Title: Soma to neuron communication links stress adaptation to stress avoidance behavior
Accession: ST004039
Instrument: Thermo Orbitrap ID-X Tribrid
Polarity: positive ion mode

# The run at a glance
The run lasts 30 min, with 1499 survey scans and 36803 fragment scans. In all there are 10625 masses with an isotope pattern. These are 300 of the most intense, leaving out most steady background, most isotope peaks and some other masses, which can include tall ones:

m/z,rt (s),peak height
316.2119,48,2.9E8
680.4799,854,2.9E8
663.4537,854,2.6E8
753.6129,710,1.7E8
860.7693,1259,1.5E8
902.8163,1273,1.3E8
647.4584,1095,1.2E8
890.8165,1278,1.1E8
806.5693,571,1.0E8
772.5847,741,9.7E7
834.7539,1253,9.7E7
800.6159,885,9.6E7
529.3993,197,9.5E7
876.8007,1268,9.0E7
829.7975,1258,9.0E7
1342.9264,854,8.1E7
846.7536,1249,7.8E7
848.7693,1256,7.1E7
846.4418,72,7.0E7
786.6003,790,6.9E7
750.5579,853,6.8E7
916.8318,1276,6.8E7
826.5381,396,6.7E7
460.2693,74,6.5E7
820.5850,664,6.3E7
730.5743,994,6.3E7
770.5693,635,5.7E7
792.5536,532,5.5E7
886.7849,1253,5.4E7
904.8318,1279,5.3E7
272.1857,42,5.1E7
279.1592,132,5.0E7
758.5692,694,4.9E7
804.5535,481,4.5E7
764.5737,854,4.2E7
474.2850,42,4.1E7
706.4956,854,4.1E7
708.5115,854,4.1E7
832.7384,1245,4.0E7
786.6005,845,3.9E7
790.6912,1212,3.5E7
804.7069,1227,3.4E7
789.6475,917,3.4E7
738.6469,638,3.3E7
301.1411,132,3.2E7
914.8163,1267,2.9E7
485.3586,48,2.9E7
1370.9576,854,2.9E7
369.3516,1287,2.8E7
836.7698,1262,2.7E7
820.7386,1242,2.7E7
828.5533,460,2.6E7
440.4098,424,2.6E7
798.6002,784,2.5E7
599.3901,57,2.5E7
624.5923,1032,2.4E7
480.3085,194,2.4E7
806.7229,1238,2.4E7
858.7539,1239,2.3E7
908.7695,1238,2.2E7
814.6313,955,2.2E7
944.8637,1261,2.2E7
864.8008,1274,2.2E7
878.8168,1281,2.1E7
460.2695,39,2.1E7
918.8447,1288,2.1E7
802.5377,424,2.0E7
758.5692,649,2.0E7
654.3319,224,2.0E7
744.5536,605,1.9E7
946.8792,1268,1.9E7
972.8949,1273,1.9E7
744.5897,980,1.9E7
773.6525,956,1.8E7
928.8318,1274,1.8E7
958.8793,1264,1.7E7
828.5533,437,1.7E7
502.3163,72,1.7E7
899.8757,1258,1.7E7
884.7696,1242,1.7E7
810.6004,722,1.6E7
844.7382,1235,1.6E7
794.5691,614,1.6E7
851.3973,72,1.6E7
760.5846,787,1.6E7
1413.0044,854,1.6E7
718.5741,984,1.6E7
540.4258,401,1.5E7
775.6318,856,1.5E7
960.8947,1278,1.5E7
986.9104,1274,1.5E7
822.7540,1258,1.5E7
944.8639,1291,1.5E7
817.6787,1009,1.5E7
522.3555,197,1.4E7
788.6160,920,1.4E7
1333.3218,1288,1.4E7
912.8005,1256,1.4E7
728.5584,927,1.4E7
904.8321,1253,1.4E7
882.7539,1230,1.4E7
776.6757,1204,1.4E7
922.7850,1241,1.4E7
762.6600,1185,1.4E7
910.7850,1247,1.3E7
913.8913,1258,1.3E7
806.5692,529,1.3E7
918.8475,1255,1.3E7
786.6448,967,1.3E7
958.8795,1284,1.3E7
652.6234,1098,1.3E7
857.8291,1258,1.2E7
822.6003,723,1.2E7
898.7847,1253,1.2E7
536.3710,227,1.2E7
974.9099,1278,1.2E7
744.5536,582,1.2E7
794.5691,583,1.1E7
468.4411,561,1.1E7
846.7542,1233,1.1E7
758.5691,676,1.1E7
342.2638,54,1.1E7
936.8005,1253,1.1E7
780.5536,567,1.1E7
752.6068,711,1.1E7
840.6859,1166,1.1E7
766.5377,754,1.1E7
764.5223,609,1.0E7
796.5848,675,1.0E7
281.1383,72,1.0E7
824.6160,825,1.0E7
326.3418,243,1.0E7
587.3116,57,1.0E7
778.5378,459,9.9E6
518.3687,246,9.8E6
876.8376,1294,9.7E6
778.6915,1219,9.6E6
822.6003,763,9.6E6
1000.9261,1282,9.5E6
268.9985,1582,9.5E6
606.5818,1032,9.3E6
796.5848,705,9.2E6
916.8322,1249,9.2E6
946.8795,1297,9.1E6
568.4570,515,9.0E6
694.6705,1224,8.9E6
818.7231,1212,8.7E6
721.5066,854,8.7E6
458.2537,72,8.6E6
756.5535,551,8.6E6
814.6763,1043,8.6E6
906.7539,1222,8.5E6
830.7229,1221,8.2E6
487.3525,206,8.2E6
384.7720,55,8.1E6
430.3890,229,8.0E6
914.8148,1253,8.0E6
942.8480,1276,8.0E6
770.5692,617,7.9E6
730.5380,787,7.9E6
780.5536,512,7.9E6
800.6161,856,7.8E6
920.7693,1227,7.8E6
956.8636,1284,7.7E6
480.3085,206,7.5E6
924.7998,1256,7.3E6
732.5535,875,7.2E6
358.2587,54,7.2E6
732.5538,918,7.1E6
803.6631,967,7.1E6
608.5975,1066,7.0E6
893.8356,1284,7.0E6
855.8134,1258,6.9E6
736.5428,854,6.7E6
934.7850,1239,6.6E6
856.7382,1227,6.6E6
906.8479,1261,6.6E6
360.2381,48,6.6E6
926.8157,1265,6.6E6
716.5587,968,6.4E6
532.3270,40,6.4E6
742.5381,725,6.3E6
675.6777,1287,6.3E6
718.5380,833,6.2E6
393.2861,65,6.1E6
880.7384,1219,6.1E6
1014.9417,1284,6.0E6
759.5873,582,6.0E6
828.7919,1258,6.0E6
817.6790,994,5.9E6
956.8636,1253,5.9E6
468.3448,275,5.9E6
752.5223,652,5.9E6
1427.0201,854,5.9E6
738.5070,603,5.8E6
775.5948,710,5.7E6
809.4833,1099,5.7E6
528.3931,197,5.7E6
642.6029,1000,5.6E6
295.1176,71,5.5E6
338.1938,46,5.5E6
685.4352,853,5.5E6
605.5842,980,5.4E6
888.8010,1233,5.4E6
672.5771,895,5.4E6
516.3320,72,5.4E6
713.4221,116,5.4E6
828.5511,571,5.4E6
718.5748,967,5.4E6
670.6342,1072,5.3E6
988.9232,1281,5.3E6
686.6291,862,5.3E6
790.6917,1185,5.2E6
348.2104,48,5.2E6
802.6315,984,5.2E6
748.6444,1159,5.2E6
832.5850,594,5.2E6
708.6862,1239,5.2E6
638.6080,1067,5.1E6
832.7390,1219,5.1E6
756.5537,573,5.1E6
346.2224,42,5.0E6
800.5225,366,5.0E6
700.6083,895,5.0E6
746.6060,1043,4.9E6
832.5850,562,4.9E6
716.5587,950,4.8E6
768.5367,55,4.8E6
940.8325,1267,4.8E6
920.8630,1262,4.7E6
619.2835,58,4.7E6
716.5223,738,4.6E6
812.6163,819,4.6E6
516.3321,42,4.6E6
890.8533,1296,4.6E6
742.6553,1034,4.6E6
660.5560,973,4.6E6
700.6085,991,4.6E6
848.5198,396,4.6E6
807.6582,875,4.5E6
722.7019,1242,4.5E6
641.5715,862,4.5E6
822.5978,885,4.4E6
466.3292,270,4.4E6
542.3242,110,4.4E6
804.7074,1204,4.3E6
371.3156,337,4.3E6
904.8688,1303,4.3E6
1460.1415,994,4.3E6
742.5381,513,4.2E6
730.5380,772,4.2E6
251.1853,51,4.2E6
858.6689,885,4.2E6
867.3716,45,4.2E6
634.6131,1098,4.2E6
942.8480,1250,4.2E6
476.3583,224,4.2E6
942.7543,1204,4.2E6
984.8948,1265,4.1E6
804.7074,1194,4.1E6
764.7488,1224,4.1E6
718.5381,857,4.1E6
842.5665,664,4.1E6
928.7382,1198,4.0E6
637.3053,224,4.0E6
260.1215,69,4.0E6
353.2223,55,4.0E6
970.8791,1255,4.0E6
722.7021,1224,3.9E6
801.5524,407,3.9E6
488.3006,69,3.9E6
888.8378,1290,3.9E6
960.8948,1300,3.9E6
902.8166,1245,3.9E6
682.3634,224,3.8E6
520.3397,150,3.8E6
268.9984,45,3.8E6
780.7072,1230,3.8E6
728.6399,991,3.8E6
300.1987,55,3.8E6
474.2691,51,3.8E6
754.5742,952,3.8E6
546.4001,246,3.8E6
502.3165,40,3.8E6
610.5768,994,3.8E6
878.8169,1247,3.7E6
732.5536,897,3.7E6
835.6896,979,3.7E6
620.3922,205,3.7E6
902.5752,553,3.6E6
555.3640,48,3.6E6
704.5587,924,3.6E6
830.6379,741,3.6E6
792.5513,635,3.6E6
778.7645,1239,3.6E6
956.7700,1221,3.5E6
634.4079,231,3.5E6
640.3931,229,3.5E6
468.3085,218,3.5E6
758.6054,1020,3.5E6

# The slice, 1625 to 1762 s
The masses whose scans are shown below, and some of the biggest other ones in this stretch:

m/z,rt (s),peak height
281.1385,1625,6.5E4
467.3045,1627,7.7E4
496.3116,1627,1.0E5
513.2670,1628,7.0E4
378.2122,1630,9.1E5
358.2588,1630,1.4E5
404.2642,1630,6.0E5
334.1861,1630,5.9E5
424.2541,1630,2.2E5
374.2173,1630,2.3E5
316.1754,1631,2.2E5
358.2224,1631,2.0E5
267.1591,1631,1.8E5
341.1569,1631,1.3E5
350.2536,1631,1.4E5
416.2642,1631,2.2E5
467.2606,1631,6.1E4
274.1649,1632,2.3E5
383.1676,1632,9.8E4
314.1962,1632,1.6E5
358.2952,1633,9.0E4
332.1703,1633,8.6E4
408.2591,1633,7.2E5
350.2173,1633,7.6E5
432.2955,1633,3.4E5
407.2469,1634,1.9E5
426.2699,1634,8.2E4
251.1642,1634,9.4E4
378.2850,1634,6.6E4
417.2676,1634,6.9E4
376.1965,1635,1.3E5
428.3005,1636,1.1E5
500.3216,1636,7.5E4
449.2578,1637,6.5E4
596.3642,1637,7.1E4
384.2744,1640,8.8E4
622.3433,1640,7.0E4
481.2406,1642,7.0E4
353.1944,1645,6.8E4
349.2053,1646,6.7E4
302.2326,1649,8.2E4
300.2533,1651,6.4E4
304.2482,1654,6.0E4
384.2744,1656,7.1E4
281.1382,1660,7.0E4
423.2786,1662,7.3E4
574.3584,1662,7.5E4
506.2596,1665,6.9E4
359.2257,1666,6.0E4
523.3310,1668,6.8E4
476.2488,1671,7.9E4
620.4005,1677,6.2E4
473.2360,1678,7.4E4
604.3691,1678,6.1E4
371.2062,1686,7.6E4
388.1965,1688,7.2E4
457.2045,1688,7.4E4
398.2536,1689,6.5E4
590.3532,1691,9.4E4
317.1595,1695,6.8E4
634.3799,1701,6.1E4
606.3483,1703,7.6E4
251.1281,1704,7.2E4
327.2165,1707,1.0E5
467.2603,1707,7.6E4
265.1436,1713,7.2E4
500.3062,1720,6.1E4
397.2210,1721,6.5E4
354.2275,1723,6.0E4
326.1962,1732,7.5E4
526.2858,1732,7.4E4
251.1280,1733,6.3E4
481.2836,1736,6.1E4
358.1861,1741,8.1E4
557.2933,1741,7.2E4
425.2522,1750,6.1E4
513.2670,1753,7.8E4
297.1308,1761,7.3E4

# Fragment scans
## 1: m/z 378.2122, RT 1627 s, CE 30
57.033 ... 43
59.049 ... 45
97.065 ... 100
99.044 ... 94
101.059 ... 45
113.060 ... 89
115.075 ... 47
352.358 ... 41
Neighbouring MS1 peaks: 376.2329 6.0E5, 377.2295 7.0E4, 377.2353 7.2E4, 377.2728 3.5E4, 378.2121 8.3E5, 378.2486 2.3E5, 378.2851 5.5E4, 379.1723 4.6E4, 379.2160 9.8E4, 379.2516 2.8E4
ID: C17H32NO8+; most likely C17H28O8 as [M+NH4]+. No structure assigned.
Peak formulas, by exact mass: 57.033 = C3H5O+; 59.049 = C3H7O+; 97.065 = C6H9O+; 99.044 = C5H7O2+; 101.059 = C5H9O2+; 113.060 = C6H9O2+; 115.075 = C6H11O2+
Chance of each structure for C17H28O8 [M+NH4]+: C(OCC(COCC1CO1)(COCC1CO1)COCC1CO1)C1CO1, p=0.20; CCC(=O)OCC(COC(=O)CC)(COC(=O)CC)COC(=O)CC, p=0.05; other, p=0.75

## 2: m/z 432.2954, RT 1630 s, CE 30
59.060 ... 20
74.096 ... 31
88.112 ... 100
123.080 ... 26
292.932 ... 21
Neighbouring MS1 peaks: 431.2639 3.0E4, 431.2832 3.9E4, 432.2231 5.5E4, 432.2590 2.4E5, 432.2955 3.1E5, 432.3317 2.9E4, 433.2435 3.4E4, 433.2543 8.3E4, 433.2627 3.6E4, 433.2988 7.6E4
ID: Best ion formula, uncertain: C22H42NO7+. This scan alone may not settle the call. The spectrum may be mixed.
Peak formulas, by exact mass: 74.096 = C4H12N+; 88.112 = C5H14N+; 123.080 = C8H11O+

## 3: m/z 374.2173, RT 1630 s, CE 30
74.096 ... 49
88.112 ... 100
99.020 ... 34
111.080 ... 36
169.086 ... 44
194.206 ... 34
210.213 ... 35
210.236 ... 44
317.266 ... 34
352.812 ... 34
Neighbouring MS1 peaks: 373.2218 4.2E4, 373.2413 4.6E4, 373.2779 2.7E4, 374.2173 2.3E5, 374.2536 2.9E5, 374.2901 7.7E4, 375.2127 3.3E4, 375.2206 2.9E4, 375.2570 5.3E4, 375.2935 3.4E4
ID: Best ion formula, uncertain: C18H32NO7+. This scan alone may not settle the call. The spectrum may be mixed.
Peak formulas, by exact mass: 74.096 = C4H12N+; 88.112 = C5H14N+; 111.080 = C7H11O+; 169.086 = C9H13O3+

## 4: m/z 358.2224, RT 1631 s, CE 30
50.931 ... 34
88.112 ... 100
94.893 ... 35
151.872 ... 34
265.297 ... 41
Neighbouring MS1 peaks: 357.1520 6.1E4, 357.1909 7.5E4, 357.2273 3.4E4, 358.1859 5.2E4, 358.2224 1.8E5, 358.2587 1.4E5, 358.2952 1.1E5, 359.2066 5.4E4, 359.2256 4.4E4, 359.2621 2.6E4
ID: Best ion formula, uncertain: C18H32NO6+. This scan alone may not settle the call. Much of the strong signal is not assigned to this ion. The spectrum may be mixed.

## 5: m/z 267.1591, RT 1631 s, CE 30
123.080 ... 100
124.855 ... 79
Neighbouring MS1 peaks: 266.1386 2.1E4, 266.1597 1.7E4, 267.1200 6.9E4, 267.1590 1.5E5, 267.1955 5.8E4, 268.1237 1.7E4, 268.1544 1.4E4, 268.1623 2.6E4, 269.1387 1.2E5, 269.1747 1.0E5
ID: Composition C15H23O4+; not identified further. This scan alone may not settle the call.
Peak formulas, by exact mass: 123.080 = C8H11O+ loss of C7H12O3

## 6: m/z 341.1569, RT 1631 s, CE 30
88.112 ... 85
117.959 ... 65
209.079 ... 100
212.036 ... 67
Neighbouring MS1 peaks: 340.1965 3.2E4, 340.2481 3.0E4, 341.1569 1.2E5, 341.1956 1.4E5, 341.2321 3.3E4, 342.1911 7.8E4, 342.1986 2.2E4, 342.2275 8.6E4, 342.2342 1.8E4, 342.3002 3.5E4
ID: Best ion formula, uncertain: C15H26NaO7+. Another ion of the same compound would help confirm this. Much of the strong signal is not assigned to this ion. The spectrum may be mixed.

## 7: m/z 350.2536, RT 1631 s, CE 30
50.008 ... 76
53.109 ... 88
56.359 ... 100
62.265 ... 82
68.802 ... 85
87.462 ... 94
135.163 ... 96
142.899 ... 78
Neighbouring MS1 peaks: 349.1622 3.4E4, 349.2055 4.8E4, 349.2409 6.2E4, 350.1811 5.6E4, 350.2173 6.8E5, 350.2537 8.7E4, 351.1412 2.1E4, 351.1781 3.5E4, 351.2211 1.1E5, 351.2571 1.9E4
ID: Best ion formula, uncertain: C17H36NO6+. This scan alone may not settle the call. Much of the strong signal is not assigned to this ion. The spectrum may be mixed.

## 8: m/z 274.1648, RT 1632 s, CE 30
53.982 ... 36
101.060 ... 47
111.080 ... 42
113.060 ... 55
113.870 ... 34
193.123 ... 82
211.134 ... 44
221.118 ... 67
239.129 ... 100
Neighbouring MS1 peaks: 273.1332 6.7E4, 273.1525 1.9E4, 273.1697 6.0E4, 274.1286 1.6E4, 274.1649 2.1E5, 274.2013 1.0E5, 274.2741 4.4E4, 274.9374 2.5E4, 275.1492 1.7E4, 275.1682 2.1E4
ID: C13H24NO5+; most likely C13H20O5 as [M+NH4]+. No structure assigned.

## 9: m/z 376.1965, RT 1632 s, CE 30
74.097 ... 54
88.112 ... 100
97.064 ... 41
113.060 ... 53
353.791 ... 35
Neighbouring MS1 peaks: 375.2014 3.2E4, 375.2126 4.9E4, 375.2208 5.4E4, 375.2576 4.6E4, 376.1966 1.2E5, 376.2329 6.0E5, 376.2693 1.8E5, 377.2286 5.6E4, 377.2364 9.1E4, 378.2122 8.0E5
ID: Best ion formula, uncertain: C17H30NO8+. This scan alone may not settle the call. The spectrum may be mixed.
Peak formulas, by exact mass: 97.064 = C6H9O+; 113.060 = C6H9O2+

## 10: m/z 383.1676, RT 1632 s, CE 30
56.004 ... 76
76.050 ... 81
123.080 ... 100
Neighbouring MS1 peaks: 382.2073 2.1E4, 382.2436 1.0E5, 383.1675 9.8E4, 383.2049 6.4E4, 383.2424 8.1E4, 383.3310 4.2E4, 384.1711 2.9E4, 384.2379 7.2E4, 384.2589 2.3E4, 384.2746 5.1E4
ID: Best ion formula, uncertain: C17H28NaO8+. Another ion of the same compound would help confirm this. The spectrum may be mixed.

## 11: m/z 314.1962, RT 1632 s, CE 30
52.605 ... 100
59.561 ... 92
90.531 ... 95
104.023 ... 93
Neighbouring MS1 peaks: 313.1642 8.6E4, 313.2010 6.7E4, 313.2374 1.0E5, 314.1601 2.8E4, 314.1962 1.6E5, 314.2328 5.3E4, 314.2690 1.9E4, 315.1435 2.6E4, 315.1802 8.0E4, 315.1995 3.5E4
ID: Best ion formula, uncertain: C16H28NO5+. This scan alone may not settle the call. Much of the strong signal is not assigned to this ion.

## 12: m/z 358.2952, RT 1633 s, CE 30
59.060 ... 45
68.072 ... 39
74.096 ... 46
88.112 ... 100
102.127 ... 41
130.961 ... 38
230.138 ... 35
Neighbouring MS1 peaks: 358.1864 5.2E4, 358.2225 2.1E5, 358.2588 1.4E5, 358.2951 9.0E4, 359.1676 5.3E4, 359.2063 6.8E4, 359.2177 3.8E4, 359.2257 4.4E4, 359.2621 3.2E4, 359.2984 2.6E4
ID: Best ion formula, uncertain: C20H40NO4+. This scan alone may not settle the call. The spectrum may be mixed.
Peak formulas, by exact mass: 74.096 = C4H12N+; 88.112 = C5H14N+; 102.127 = C6H16N+; 230.138 = C11H20NO4+ loss of C9H20

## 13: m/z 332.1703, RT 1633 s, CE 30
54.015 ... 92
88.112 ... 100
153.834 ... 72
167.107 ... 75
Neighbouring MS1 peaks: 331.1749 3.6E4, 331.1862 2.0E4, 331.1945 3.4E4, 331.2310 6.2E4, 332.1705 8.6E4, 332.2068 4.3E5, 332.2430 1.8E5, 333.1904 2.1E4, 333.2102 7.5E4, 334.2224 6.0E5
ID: Best ion formula, uncertain: C15H26NO7+. This scan alone may not settle the call. The spectrum may be mixed.
Peak formulas, by exact mass: 88.112 = C5H14N+; 167.107 = C10H15O2+ loss of C5H11NO5

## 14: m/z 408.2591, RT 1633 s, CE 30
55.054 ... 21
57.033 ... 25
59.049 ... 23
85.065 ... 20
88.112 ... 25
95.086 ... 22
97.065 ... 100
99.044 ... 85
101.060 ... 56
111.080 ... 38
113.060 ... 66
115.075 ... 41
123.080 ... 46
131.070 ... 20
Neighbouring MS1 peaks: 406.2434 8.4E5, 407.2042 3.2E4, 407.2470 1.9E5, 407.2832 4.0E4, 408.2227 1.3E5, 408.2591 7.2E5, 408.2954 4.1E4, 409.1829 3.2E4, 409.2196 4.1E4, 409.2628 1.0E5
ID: Composition C19H38NO8+; not identified further.
Peak formulas, by exact mass: 55.054 = C4H7+; 57.033 = C3H5O+; 59.049 = C3H7O+; 85.065 = C5H9O+; 95.086 = C7H11+; 97.065 = C6H9O+; 99.044 = C5H7O2+; 101.060 = C5H9O2+; 111.080 = C7H11O+; 113.060 = C6H9O2+; 115.075 = C6H11O2+; 123.080 = C8H11O+; 131.070 = C6H11O3+

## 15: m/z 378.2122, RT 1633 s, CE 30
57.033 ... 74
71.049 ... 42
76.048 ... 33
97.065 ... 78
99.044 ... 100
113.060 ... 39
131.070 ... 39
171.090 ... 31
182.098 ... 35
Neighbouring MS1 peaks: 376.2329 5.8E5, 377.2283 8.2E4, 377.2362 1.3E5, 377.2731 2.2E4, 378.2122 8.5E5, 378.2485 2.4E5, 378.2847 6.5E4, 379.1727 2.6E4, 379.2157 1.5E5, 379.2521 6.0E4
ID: C17H32NO8+; most likely C17H28O8 as [M+NH4]+. No structure assigned. This scan alone may not settle the call.
Peak formulas, by exact mass: 57.033 = C3H5O+; 71.049 = C4H7O+; 97.065 = C6H9O+; 99.044 = C5H7O2+; 113.060 = C6H9O2+; 131.070 = C6H11O3+
Chance of each structure for C17H28O8 [M+NH4]+: C(OCC(COCC1CO1)(COCC1CO1)COCC1CO1)C1CO1, p=0.34; CCC(=O)OCC(COC(=O)CC)(COC(=O)CC)COC(=O)CC, p=0.05; other, p=0.61

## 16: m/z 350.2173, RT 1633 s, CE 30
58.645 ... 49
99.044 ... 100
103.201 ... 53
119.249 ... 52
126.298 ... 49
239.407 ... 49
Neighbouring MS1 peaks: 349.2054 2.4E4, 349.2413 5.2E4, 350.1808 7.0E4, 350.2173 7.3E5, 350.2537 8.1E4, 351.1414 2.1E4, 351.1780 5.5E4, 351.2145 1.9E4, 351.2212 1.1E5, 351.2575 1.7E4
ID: Best ion formula, uncertain: C16H32NO7+. This scan alone may not settle the call. Much of the strong signal is not assigned to this ion.

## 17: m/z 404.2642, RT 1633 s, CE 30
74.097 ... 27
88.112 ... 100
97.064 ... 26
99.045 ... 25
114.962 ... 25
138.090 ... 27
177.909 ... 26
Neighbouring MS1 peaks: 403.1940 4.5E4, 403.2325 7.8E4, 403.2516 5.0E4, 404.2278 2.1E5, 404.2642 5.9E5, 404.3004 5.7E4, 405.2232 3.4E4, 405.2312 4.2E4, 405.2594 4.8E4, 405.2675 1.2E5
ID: Best ion formula, uncertain: C20H38NO7+. This scan alone may not settle the call.
Peak formulas, by exact mass: 74.097 = C4H12N+; 88.112 = C5H14N+; 97.064 = C6H9O+; 99.045 = C5H7O2+

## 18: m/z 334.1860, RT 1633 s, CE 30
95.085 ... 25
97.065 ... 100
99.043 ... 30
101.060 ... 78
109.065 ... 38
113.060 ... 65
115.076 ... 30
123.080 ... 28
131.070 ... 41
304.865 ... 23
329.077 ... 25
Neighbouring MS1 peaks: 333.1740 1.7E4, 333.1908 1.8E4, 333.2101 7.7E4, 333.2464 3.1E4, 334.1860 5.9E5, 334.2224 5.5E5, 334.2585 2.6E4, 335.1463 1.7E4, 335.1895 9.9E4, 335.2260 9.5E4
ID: C15H28NO7+; most likely C15H24O7 as [M+NH4]+. No structure assigned. The spectrum may be mixed.
Peak formulas, by exact mass: 95.085 = C7H11+; 97.065 = C6H9O+; 99.043 = C5H7O2+; 101.060 = C5H9O2+; 109.065 = C7H9O+; 113.060 = C6H9O2+; 115.076 = C6H11O2+; 123.080 = C8H11O+; 131.070 = C6H11O3+

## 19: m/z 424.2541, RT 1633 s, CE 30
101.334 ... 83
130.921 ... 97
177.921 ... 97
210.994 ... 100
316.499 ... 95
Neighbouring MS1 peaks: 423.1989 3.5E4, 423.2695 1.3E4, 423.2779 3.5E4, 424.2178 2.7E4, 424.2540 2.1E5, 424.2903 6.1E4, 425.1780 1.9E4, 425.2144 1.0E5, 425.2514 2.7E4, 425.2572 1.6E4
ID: Best ion formula, uncertain: C19H38NO9+. Another ion of the same compound would help confirm this. Much of the strong signal is not assigned to this ion.

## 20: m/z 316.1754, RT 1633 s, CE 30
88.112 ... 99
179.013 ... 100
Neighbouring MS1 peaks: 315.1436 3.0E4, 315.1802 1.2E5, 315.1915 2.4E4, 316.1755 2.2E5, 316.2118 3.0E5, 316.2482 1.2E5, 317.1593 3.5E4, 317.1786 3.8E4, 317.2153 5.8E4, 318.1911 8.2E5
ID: Best ion formula, uncertain: C15H26NO6+. This scan alone may not settle the call. The spectrum may be mixed.

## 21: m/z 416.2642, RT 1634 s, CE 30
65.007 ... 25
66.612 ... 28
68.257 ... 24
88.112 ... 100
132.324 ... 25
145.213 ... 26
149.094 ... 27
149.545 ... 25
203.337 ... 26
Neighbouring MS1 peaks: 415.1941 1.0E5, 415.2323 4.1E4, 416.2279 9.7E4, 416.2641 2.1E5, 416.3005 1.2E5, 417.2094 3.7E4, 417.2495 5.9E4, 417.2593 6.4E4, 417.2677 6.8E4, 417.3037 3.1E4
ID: Best ion formula, uncertain: C21H38NO7+. This scan alone may not settle the call. Much of the strong signal is not assigned to this ion. The spectrum may be mixed.

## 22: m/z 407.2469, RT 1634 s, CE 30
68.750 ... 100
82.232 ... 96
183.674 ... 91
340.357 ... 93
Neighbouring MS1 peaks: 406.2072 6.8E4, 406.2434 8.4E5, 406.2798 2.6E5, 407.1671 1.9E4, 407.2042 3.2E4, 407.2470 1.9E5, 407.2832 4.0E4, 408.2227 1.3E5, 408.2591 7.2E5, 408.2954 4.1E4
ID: Best ion formula, uncertain: C19H36NO8+. The selected precursor is its M+1 isotope peak.

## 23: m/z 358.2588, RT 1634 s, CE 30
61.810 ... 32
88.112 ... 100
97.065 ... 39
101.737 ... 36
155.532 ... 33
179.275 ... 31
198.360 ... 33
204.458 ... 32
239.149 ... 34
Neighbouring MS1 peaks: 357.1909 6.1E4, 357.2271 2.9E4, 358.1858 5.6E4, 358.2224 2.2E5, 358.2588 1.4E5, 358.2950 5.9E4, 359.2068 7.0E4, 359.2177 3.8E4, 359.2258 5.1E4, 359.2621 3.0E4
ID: Best ion formula, uncertain: C19H36NO5+. Much of the strong signal is not assigned to this ion. The spectrum may be mixed.

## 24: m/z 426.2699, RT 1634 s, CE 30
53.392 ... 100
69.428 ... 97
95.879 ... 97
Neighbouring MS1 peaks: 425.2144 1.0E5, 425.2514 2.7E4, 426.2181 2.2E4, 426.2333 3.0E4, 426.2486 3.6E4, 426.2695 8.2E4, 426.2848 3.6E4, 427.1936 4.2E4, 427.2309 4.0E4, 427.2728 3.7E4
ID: Best ion formula, uncertain: C19H40NO9+. Another ion of the same compound would help confirm this. Much of the strong signal is not assigned to this ion. The spectrum may be mixed.

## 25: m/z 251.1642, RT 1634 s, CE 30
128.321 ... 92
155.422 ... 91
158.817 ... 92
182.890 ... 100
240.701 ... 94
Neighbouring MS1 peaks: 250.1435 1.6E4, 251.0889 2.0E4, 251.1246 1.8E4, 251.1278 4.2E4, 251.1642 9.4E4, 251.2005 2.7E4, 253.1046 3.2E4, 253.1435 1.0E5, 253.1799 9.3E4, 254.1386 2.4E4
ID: Best ion formula, uncertain: C15H23O3+. This scan alone may not settle the call. Much of the strong signal is not assigned to this ion. The spectrum may be mixed.

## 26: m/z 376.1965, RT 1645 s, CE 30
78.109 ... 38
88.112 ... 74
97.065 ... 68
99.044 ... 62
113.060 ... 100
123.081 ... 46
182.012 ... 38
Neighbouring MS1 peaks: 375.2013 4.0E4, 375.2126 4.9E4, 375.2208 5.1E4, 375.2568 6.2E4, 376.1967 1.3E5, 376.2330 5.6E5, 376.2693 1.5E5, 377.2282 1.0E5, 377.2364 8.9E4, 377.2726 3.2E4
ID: Best ion formula, uncertain: C17H30NO8+. The spectrum may be mixed.
Peak formulas, by exact mass: 88.112 = C5H14N+; 97.065 = C6H9O+; 99.044 = C5H7O2+; 113.060 = C6H9O2+; 123.081 = C8H11O+

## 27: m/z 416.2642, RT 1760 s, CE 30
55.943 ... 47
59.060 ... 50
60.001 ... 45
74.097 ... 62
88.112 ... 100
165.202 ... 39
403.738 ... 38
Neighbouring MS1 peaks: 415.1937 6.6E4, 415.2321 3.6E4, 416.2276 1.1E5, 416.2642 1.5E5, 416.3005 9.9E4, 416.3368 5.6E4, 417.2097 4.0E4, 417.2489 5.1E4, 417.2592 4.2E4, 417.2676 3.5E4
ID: Best ion formula, uncertain: C21H38NO7+. Another ion of the same compound would help confirm this. The spectrum may be mixed.

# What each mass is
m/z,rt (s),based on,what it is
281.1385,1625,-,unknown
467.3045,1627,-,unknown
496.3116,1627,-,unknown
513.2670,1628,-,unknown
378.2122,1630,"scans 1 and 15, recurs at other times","probably C17H28O8 [M+NH4]+ (perhaps background, or a peak's tail)"
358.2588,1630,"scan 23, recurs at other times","tentatively C19H36NO5+ (the spectrum may be mixed) (perhaps background, or a peak's tail)"
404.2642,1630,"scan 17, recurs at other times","tentatively C20H38NO7+ (perhaps background, or a peak's tail)"
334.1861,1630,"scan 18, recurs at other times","probably C15H24O7 [M+NH4]+ (the spectrum may be mixed) (perhaps background, or a peak's tail)"
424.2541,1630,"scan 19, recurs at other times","tentatively C19H38NO9+ (the spectrum may be mixed) (perhaps background, or a peak's tail)"
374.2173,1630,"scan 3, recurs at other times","tentatively C18H32NO7+ (the spectrum may be mixed) (perhaps background, or a peak's tail)"
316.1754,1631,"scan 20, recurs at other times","tentatively C15H26NO6+ (the spectrum may be mixed) (perhaps background, or a peak's tail)"
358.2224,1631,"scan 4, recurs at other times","tentatively C18H32NO6+ (the spectrum may be mixed) (perhaps background, or a peak's tail)"
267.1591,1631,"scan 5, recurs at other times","probably C15H23O4+ (perhaps background, or a peak's tail)"
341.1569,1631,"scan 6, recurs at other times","tentatively C15H26NaO7+ (the spectrum may be mixed) (perhaps background, or a peak's tail)"
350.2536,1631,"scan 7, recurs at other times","tentatively C17H36NO6+ (the spectrum may be mixed) (perhaps background, or a peak's tail)"
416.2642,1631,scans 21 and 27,tentatively C21H38NO7+ (the spectrum may be mixed)
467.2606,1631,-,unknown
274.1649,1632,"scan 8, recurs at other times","probably C13H20O5 [M+NH4]+ (perhaps background, or a peak's tail)"
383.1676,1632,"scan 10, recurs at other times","tentatively C17H28NaO8+ (the spectrum may be mixed) (perhaps background, or a peak's tail)"
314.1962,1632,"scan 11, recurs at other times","tentatively C16H28NO5+ (the spectrum may be mixed) (perhaps background, or a peak's tail)"
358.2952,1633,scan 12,tentatively C20H40NO4+ (the spectrum may be mixed)
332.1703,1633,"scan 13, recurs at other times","tentatively C15H26NO7+ (the spectrum may be mixed) (perhaps background, or a peak's tail)"
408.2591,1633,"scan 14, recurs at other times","C19H38NO8+ (perhaps background, or a peak's tail)"
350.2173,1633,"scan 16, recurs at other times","tentatively C16H32NO7+ (the spectrum may be mixed) (perhaps background, or a peak's tail)"
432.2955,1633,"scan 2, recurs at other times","tentatively C22H42NO7+ (the spectrum may be mixed) (perhaps background, or a peak's tail)"
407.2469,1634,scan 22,perhaps an isotope peak of C19H36NO8+
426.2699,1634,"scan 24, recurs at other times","tentatively C19H40NO9+ (the spectrum may be mixed) (perhaps background, or a peak's tail)"
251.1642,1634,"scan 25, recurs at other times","tentatively C15H23O3+ (the spectrum may be mixed) (perhaps background, or a peak's tail)"
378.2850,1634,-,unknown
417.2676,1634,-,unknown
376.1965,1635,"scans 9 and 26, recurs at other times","tentatively C17H30NO8+ (the spectrum may be mixed) (perhaps background, or a peak's tail)"
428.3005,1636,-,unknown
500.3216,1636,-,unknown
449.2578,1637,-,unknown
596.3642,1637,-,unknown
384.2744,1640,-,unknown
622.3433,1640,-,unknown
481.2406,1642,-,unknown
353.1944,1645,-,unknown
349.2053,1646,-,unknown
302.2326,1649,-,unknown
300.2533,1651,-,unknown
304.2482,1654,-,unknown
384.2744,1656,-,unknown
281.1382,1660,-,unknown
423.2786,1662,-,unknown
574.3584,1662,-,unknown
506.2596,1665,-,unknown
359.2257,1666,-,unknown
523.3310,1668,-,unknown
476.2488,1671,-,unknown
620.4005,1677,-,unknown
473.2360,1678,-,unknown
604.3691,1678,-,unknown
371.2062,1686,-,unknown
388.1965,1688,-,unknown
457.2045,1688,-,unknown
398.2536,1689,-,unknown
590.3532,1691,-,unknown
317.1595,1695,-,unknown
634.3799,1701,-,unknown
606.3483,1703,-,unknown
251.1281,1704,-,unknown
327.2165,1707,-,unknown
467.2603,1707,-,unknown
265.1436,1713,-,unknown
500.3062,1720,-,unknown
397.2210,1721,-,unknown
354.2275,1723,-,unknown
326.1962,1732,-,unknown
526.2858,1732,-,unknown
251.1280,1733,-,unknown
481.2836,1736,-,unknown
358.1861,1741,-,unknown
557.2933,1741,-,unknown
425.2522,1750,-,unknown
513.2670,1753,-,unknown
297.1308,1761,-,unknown